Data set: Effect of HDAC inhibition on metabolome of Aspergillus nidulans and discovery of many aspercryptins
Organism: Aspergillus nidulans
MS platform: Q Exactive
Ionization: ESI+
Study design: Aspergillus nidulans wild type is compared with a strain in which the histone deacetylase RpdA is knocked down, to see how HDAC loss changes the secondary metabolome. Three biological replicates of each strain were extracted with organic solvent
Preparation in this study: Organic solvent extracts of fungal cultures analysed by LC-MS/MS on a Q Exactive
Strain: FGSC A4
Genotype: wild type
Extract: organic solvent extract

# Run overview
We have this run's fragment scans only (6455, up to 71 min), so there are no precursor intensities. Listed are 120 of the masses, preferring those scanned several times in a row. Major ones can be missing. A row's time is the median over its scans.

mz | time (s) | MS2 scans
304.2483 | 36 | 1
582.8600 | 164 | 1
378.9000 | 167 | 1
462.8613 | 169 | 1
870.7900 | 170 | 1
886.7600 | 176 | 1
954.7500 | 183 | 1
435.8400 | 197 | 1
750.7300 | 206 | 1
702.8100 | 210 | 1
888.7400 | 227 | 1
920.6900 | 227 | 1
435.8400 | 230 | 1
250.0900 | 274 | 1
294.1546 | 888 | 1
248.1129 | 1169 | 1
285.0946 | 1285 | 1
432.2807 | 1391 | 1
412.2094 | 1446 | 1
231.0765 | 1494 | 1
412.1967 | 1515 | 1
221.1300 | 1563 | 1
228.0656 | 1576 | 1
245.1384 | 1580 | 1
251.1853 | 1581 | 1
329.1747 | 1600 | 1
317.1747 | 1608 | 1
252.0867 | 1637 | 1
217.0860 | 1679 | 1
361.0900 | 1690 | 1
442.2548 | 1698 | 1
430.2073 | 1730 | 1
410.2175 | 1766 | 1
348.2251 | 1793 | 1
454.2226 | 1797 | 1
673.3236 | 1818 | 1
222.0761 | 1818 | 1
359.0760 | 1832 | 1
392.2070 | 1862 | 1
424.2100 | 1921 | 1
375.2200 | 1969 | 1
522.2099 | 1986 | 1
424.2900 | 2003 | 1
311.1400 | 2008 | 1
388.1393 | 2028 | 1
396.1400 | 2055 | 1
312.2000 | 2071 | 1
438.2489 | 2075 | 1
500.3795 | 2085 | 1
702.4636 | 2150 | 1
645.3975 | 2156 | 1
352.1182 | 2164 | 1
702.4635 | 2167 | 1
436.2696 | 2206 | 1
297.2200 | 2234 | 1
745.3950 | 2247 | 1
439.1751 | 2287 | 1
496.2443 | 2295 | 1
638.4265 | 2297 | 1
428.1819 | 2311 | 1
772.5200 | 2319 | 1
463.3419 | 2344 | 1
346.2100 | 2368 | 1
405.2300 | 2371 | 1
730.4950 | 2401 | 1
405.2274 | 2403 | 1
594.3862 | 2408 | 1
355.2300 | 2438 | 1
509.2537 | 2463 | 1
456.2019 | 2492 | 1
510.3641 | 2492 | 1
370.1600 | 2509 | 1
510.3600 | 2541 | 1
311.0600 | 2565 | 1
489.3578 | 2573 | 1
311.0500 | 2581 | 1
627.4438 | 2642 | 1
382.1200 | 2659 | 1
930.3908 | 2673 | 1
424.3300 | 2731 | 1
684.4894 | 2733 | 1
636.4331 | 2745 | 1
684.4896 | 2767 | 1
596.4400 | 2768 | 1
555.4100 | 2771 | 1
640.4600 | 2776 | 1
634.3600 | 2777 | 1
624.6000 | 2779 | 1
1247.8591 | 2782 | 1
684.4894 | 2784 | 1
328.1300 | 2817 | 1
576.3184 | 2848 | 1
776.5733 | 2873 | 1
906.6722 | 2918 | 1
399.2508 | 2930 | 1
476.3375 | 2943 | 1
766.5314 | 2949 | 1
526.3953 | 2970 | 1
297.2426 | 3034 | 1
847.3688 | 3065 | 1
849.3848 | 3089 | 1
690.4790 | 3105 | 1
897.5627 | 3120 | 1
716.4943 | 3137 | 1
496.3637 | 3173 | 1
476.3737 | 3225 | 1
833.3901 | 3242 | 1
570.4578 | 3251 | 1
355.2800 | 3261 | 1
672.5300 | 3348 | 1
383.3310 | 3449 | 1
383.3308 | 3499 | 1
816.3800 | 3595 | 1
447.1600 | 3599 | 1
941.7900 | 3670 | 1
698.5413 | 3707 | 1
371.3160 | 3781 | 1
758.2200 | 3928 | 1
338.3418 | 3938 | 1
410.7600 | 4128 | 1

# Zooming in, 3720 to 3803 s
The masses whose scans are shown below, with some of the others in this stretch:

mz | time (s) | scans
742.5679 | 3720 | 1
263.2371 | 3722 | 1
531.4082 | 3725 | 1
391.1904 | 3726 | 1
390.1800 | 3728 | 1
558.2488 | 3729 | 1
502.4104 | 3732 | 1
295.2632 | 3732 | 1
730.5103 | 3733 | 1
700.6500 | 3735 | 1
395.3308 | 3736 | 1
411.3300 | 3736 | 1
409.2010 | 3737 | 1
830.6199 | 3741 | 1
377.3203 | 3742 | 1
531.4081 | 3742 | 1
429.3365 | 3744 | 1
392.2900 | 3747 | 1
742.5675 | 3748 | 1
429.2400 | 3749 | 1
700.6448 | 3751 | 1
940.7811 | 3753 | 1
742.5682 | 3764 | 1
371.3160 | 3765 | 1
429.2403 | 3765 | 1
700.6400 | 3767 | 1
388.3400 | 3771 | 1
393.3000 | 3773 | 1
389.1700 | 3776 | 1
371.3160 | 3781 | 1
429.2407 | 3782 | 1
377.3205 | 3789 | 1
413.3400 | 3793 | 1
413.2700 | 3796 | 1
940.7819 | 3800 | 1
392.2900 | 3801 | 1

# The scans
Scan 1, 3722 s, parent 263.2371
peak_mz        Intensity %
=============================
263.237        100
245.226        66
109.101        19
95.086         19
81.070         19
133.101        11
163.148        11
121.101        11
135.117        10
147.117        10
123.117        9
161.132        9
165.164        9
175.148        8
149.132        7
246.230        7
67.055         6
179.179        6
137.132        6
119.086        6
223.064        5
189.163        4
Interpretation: The ion is C18H31O+. Likely class: Fatty Acyls.
Peaks: 263.237 precursor; 245.226 C18H29+ (loss of H2O); 189.163 C14H21+ (loss of C4H10O); 175.148 C13H19+ (loss of C5H12O); 165.164 C12H21+ (loss of C6H10O); 163.148 C12H19+; 161.132 C12H17+; 149.132 C11H17+; 147.117 C11H15+; 137.132 C10H17+; 135.117 C10H15+; 133.101 C10H13+; 123.117 C9H15+; 121.101 C9H13+; 119.086 C9H11+; 109.101 C8H13+; 95.086 C7H11+; 81.070 C6H9+; 67.055 C5H7+

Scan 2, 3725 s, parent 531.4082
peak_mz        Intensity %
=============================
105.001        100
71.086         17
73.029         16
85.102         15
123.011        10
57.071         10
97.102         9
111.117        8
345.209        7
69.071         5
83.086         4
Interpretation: C30H58O5S, [M+H]+: CCCCCCCCCCCCOC(=O)CCSCCC(=O)OCCCCCCC(O)CCCCC or an isomer (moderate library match). Chain isomers are possible. Belongs to Carboxylic acids and derivatives.
Peaks: 345.209 C18H33O4S+; 123.011 C3H7O3S+; 111.117 C8H15+; 105.001 C3H5O2S+; 97.102 C7H13+; 85.102 C6H13+; 83.086 C6H11+; 73.029 C3H5O2+; 71.086 C5H11+

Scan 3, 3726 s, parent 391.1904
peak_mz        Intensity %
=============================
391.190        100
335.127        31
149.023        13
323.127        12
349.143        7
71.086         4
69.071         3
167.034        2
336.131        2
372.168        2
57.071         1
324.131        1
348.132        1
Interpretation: Best ion formula, uncertain: C25H27O4+.
Peaks: 391.190 precursor; 349.143 C22H21O4+ (loss of C3H6); 335.127 C21H19O4+ (loss of C4H8); 323.127 C20H19O4+ (loss of C5H8); 167.034 C8H7O4+; 149.023 C8H5O3+; 71.086 C5H11+; 69.071 C5H9+; 57.071 C4H9+

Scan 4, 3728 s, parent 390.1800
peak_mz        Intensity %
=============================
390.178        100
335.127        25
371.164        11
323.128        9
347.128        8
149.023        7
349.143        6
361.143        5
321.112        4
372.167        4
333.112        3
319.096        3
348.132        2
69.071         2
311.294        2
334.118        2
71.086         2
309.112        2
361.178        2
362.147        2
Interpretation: Low-mass fragments fit 71.086 C5H11+, 69.071 C5H9+. Formula candidates: C23H24N3O3+, score 0.13.

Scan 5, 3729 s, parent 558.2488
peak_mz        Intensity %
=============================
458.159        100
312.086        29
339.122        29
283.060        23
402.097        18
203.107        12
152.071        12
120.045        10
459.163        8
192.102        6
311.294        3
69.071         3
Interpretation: Formula candidates: C33H36NO7+, score 0.60; C26H41NO10P+, score 0.09. Assuming C33H36NO7+: assigned product ions: 458.159 C27H24NO6+, 402.097 C23H16NO6+, 339.122 C20H19O5+, 312.086 C17H14NO5+, 283.060 C16H11O5+, 203.107 C13H15O2+, 192.102 C11H14NO2+, 152.071 C8H10NO2+, 120.045 C7H6NO+.

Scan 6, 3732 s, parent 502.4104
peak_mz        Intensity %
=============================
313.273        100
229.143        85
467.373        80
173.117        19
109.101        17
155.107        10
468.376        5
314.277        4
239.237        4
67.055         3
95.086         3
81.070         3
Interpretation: Best ion formula, uncertain: C28H56NO6+.
Peaks: 467.373 C28H51O5+ (loss of H2O + NH3); 313.273 C19H37O3+; 229.143 C12H21O4+; 173.117 C9H17O3+; 155.107 C9H15O2+; 109.101 C8H13+

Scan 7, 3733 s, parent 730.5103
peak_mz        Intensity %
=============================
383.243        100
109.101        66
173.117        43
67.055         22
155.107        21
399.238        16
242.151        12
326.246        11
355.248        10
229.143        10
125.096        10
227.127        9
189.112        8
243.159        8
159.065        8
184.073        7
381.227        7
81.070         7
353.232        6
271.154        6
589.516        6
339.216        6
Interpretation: Formula candidates: C39H72NO11+, score 0.57. Assuming C39H72NO11+: peaks explained: 399.238 C21H35O7+, 383.243 C21H35O6+, 381.227 C21H33O6+, 355.248 C20H35O5+, 353.232 C20H33O5+, 339.216 C19H31O5+, 271.154 C14H23O5+, 243.159 C13H23O4+, 229.143 C12H21O4+, 227.127 C12H19O4+, 189.112 C9H17O4+, 173.117 C9H17O3+, 159.065 C7H11O4+, 155.107 C9H15O2+, 125.096 C8H13O+, 109.101 C8H13+, 81.070 C6H9+, 67.055 C5H7+.

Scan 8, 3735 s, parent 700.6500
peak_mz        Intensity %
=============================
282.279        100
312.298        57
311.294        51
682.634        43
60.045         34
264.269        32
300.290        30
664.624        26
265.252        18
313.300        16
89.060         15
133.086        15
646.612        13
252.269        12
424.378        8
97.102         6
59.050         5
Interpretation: Low-mass fragments fit 97.102 C7H13+, 89.060 C4H9O2+, 60.045 C2H6NO+, 59.050 C3H7O+. Often a marker: 89.060 (polyethylene glycol unit); isomers are possible.

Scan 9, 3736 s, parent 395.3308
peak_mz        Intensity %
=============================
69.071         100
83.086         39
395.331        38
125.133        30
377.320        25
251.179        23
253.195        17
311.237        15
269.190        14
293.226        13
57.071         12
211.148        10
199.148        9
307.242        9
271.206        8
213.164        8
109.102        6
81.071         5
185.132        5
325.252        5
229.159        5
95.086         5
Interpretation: The ion is C28H43O+. Likely class: Steroids and steroid derivatives.
Candidates, with the chance of each: CC(C)C(C)C=CC(C)C1CC=C2C3=C(CCC21C)C1(C)CCC(O)CC1=CC3 as [M+H]+ (0.14); Cerevisterol, CC(C)C(C)C=CC(C)C1CCC2C3=CC(O)C4(O)CC(O)CCC4(C)C3CCC21C as [M+H-2H2O]+ (0.05); Ergosta-4,6,8,22E-tetraen-11beta-OL, CC(C)C(C)C=CC(C)C1CCC2C3=C(C(O)CC21C)C1(C)CCCC=C1C=C3 as [M+H]+ (0.04); 5,6-Epoxyergosterol, CC(C)C(C)C=CC(C)C1CCC2C3=CC4OC45CC(O)CCC5(C)C3CCC21C as [M+H-H2O]+ (0.03); other (0.74)
Peaks: 395.331 precursor; 377.320 C28H41+ (loss of H2O); 325.252 C23H33O+ (loss of C5H10); 311.237 C22H31O+ (loss of C6H12); 307.242 C23H31+ (loss of C5H12O); 293.226 C22H29+; 271.206 C19H27O+; 269.190 C19H25O+; 253.195 C19H25+; 251.179 C19H23+; 229.159 C16H21O+; 213.164 C16H21+; 211.148 C16H19+; 199.148 C15H19+; 185.132 C14H17+; 125.133 C9H17+; 109.102 C8H13+; 95.086 C7H11+; 83.086 C6H11+; 81.071 C6H9+; 69.071 C5H9+; 57.071 C4H9+

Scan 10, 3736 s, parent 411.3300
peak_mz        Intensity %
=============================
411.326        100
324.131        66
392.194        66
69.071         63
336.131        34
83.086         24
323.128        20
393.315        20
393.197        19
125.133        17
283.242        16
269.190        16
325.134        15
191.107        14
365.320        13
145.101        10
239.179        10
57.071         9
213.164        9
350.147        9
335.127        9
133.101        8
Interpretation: Low-mass fragments fit 145.101 C11H13+, 133.101 C10H13+, 125.133 C9H17+, 83.086 C6H11+, 69.071 C5H9+, 57.071 C4H9+.

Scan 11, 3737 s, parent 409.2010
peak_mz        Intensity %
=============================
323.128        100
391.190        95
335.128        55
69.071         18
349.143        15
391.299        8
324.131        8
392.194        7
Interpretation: C25H29O5+; most likely C25H28O5 as [M+H]+. No structure assigned.
Candidates for C25H28O5 [M+H]+, with the chance of each: C=C(C)C1COc2c(C)cc3oc4c(CCC(C)C)ccc(O)c4c(=O)c3c2C1O (in silico) (0.07); Emericellin, CC(C)=CCOc1c(C)cc2oc3c(CC=C(C)C)ccc(O)c3c(=O)c2c1CO (0.05); other (0.88)
Peaks: 391.190 C25H27O4+ (loss of H2O); 349.143 C22H21O4+ (loss of C3H8O); 335.128 C21H19O4+ (loss of C4H10O); 323.128 C20H19O4+ (loss of C5H10O); 69.071 C5H9+

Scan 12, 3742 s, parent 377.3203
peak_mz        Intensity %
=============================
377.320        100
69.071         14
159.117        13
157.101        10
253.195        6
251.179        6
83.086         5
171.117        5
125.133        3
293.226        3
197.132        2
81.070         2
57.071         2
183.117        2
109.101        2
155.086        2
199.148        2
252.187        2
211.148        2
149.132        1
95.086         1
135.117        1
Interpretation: The ion is C28H41+.
Candidates for C28H44O2 [M+H-2H2O]+, with the chance of each: CC1=C(C=CC2=CCCC3(C)C2CCC3C(C)C=CC(C)C(C)C)CC(O)CC1O (0.06); CC(C)C(C)C=CC(C)C1CCC2C3=C(CCC21C)C1(C)CCC(O)CC1(O)C=C3 (in silico) (0.05); other (0.89)
Peaks: 377.320 precursor; 293.226 C22H29+ (loss of C6H12); 253.195 C19H25+; 252.187 C19H24+•; 251.179 C19H23+; 211.148 C16H19+; 199.148 C15H19+; 197.132 C15H17+; 183.117 C14H15+; 171.117 C13H15+; 159.117 C12H15+; 157.101 C12H13+; 155.086 C12H11+; 149.132 C11H17+; 135.117 C10H15+; 125.133 C9H17+; 109.101 C8H13+; 95.086 C7H11+; 83.086 C6H11+; 81.070 C6H9+; 69.071 C5H9+; 57.071 C4H9+

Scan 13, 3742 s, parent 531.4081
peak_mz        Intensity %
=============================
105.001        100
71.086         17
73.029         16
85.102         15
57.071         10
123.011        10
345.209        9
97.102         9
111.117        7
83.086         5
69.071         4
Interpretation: [M+H]+ of C30H58O5S; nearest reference C(CCC)CCCCCCCCOC(=O)CCSCCC(=O)OCCCCCCC(O)CCCCC, or a close isomer. The spectrum does not place double bonds or branches.
Peaks: 345.209 C18H33O4S+; 123.011 C3H7O3S+; 111.117 C8H15+; 105.001 C3H5O2S+; 97.102 C7H13+; 85.102 C6H13+; 83.086 C6H11+; 73.029 C3H5O2+; 71.086 C5H11+

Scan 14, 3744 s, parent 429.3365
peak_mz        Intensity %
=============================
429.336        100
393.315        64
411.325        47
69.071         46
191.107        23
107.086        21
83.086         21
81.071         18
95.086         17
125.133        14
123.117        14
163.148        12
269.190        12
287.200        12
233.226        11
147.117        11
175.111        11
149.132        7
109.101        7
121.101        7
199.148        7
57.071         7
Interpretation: Tentative: Ergosterol peroxide (C28H44O3, [M+H]+), CC(C)C(C)C=CC(C)C1CCC2C1(C)CCC1C23C=CC2(CC(O)CCC12C)OO3, or a close isomer.
Peaks: 429.336 precursor; 411.325 C28H43O2+ (loss of H2O); 393.315 C28H41O+ (loss of 2 H2O); 269.190 C19H25O+; 191.107 C12H15O2+; 175.111 C12H15O+; 163.148 C12H19+; 149.132 C11H17+; 147.117 C11H15+; 123.117 C9H15+; 109.101 C8H13+; 107.086 C8H11+; 95.086 C7H11+; 83.086 C6H11+; 81.071 C6H9+; 69.071 C5H9+; 57.071 C4H9+

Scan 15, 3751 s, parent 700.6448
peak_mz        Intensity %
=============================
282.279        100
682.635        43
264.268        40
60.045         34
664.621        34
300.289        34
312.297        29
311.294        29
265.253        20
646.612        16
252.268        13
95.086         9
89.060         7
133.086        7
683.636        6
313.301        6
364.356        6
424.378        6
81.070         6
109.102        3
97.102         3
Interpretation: C42H86NO6+; most likely C42H85NO6 as [M+H]+. No structure assigned. Likely class: Sphingolipids.
Peaks: 682.635 C42H84NO5+ (loss of H2O); 646.612 C42H80NO3+ (loss of 3 H2O); 311.294 C20H39O2+; 300.289 C18H38NO2+; 282.279 C18H36NO+; 265.253 C18H33O+; 264.268 C18H34N+; 252.268 C17H34N+; 95.086 C7H11+; 81.070 C6H9+; 60.045 C2H6NO+

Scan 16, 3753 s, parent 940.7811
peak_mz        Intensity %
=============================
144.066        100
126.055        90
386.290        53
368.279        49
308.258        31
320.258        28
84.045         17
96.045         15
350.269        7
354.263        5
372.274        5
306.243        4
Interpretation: Low-mass fragments fit 144.066 C6H10NO3+, 96.045 C5H6NO+, 84.045 C4H6NO+. Often a marker: 84.045 (glutamate or glutamine fragment); isomers are possible.

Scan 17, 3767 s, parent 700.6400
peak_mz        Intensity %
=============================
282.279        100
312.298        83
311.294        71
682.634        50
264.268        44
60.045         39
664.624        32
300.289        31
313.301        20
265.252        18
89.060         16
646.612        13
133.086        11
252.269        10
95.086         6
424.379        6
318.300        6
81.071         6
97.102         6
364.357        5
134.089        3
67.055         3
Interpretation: Neutral losses: 3 H2O to 646.612. Low-mass fragments fit 97.102 C7H13+, 95.086 C7H11+, 89.060 C4H9O2+, 81.071 C6H9+, 60.045 C2H6NO+. Often a marker: 89.060 (polyethylene glycol unit); isomers are possible.

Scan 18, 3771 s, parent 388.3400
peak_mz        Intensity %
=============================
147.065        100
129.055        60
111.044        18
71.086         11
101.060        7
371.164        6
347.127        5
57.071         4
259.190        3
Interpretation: Best structure, with high confidence: Di(2-ethylhexyl) adipate, CCCCC(CC)COC(=O)CCCCC(=O)OCC(CC)CCCC (C22H42O4, [M+NH4]+). Likely class: Fatty Acyls.
Candidates for C22H42O4 [M+NH4]+, with the chance of each: Di(2-ethylhexyl) adipate, CCCCC(CC)COC(=O)CCCCC(=O)OCC(CC)CCCC (0.92); other (0.08)
Peaks: 147.065 C6H11O4+; 129.055 C6H9O3+; 111.044 C6H7O2+; 101.060 C5H9O2+; 71.086 C5H11+

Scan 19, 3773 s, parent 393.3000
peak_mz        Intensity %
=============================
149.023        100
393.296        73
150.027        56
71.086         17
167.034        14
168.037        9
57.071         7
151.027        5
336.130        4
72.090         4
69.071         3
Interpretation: The ion is C22H42NaO4+.

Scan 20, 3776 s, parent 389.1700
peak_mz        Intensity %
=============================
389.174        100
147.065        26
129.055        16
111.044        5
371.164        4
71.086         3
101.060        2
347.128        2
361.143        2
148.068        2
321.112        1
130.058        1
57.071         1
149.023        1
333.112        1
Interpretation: Formula candidates: C16H31NaO7P+, score 0.55; C20H25N2O6+, score 0.25. The first would be C16H31O7P as [M+Na]+. Assuming C16H31NaO7P+: fragments: 147.065 C6H11O4+, 129.055 C6H9O3+, 111.044 C6H7O2+, 101.060 C5H9O2+, 71.086 C5H11+, 57.071 C4H9+.

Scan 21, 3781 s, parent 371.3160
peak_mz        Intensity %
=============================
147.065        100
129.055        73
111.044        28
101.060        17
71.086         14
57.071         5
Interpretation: [M+H]+, C22H42O4, O=C(CCCCC(=O)OCC(CC)CCCC)OCC(CC)CCCC, Di(2-ethylhexyl) adipate [level 2]. (Lipids and lipid-like molecules > Fatty Acyls).
Peaks: 147.065 C6H11O4+; 129.055 C6H9O3+; 111.044 C6H7O2+; 101.060 C5H9O2+; 71.086 C5H11+; 57.071 C4H9+

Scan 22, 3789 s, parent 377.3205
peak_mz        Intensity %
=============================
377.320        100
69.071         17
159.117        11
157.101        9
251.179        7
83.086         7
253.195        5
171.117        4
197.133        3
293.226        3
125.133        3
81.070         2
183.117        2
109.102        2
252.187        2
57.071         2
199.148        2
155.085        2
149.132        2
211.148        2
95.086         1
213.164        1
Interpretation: C28H41+; most likely C28H44O2 as [M+H-2H2O]+. No structure assigned. Likely class: Steroids and steroid derivatives.
Candidates for C28H44O2 [M+H-2H2O]+, with the chance of each: 5,6-Epoxyergosterol, CC(C)C(C)C=CC(C)C1CCC2C3=CC4OC45CC(O)CCC5(C)C3CCC21C (0.10); CC(C)C(C)C=CC(C)C1CCC2C3=CCC4(O)CC(O)CCC4(C)C3=CCC21C (in silico) (0.04); CC(C)C(C)C=CC(C)C1CCC2C3=CC(O)C4=CC(O)CCC4(C)C3CCC21C (in silico) (0.04); other (0.82)
Peaks: 377.320 precursor; 293.226 C22H29+ (loss of C6H12); 253.195 C19H25+; 252.187 C19H24+•; 251.179 C19H23+; 213.164 C16H21+; 211.148 C16H19+; 199.148 C15H19+; 197.133 C15H17+; 183.117 C14H15+; 171.117 C13H15+; 159.117 C12H15+; 157.101 C12H13+; 155.085 C12H11+; 149.132 C11H17+; 125.133 C9H17+; 109.102 C8H13+; 95.086 C7H11+; 83.086 C6H11+; 81.070 C6H9+; 69.071 C5H9+; 57.071 C4H9+

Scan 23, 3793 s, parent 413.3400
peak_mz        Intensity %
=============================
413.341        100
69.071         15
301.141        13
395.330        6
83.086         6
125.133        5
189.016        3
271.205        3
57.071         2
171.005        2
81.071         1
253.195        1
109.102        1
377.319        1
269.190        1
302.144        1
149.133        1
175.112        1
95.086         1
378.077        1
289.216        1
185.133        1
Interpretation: The ion is C28H45O2+.
Candidates for C28H44O2 [M+H]+, with the chance of each: 1alpha-hydroxyvitamin D2, C=C1C(=CC=C2CCCC3(C)C2CCC3C(C)C=CC(C)C(C)C)CC(O)CC1O (0.05); 5,6-Epoxyergosterol, CC(C)C(C)C=CC(C)C1CCC2C3=CC4OC45CC(O)CCC5(C)C3CCC21C (0.05); other (0.90)
Peaks: 413.341 precursor; 395.330 C28H43O+ (loss of H2O); 377.319 C28H41+ (loss of 2 H2O); 289.216 C19H29O2+; 271.205 C19H27O+; 269.190 C19H25O+; 253.195 C19H25+; 175.112 C12H15O+; 149.133 C11H17+; 125.133 C9H17+; 109.102 C8H13+; 95.086 C7H11+; 83.086 C6H11+; 81.071 C6H9+; 69.071 C5H9+; 57.071 C4H9+

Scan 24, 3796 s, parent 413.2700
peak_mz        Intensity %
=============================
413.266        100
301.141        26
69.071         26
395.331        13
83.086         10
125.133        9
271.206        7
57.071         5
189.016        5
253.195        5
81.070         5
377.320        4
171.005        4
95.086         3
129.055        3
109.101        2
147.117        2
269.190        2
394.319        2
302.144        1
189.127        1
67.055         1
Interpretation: Low-mass fragments fit 147.117 C11H15+, 125.133 C9H17+, 109.101 C8H13+, 95.086 C7H11+, 83.086 C6H11+, 81.070 C6H9+, 69.071 C5H9+, 57.071 C4H9+.

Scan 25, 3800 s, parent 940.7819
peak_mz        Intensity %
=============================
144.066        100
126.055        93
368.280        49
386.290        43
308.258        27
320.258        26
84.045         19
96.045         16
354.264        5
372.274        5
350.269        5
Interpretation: Low-mass fragments fit 144.066 C6H10NO3+, 96.045 C5H6NO+, 84.045 C4H6NO+. Often a marker: 84.045 (glutamate or glutamine fragment); isomers are possible.

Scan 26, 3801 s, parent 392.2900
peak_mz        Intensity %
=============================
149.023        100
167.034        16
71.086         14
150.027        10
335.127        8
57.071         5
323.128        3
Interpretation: Low-mass fragments fit 71.086 C5H11+, 57.071 C4H9+.

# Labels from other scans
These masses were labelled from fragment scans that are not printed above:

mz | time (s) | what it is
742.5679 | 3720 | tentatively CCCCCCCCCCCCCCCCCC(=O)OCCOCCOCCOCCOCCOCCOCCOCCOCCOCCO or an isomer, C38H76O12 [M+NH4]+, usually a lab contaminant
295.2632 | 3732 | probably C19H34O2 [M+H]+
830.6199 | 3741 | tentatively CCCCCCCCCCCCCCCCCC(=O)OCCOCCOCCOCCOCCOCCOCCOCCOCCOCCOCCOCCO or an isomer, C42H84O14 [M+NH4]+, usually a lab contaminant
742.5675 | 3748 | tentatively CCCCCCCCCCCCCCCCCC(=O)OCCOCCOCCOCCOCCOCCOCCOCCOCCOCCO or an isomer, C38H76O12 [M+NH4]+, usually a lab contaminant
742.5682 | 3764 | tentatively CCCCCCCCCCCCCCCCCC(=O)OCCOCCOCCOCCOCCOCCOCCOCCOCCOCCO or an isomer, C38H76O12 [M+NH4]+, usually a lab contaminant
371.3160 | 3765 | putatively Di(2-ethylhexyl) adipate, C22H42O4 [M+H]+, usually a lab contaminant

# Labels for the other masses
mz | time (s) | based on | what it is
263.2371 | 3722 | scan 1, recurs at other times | C18H31O+ (perhaps background, or a peak's tail)
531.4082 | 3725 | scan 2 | tentatively CCCCCCCCCCCCOC(=O)CCSCCC(=O)OCCCCCCC(O)CCCCC or an isomer, C30H58O5S [M+H]+, usually a lab contaminant
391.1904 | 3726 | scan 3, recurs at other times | tentatively C25H27O4+ (perhaps background, or a peak's tail)
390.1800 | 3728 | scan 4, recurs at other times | unknown (perhaps background, or a peak's tail)
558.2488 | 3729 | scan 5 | unknown
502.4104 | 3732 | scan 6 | tentatively C28H56NO6+
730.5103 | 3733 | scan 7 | unknown
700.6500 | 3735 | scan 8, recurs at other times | unknown (perhaps background, or a peak's tail)
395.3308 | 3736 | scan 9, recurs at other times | C28H43O+ (perhaps background, or a peak's tail)
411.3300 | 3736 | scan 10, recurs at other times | unknown (perhaps background, or a peak's tail)
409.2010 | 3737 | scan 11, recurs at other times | probably C25H28O5 [M+H]+ (perhaps background, or a peak's tail)
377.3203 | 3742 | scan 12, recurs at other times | C28H41+ (perhaps background, or a peak's tail)
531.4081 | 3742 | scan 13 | tentatively CCCCCCCCCCCCOC(=O)CCSCCC(=O)OCCCCCCC(O)CCCCC or an isomer, C30H58O5S [M+H]+, usually a lab contaminant
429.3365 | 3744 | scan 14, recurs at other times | tentatively Ergosterol peroxide or an isomer, C28H44O3 [M+H]+ (perhaps background, or a peak's tail)
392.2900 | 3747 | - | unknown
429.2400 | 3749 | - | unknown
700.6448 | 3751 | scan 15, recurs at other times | probably C42H85NO6 [M+H]+ (perhaps background, or a peak's tail)
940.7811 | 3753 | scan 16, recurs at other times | unknown (perhaps background, or a peak's tail)
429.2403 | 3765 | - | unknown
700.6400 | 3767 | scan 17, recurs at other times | unknown (perhaps background, or a peak's tail)
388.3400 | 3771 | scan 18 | Di(2-ethylhexyl) adipate, C22H42O4 [M+NH4]+, usually a lab contaminant
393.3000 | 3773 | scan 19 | probably C22H42NaO4+
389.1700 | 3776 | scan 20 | unknown
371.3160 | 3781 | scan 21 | putatively Di(2-ethylhexyl) adipate, C22H42O4 [M+H]+, usually a lab contaminant
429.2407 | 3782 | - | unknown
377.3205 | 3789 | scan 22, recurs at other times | probably C28H44O2 [M+H-2H2O]+ (perhaps background, or a peak's tail)
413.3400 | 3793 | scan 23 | C28H45O2+
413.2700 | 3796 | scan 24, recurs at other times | unknown (perhaps background, or a peak's tail)
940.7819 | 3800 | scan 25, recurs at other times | unknown (perhaps background, or a peak's tail)
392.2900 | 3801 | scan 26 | unknown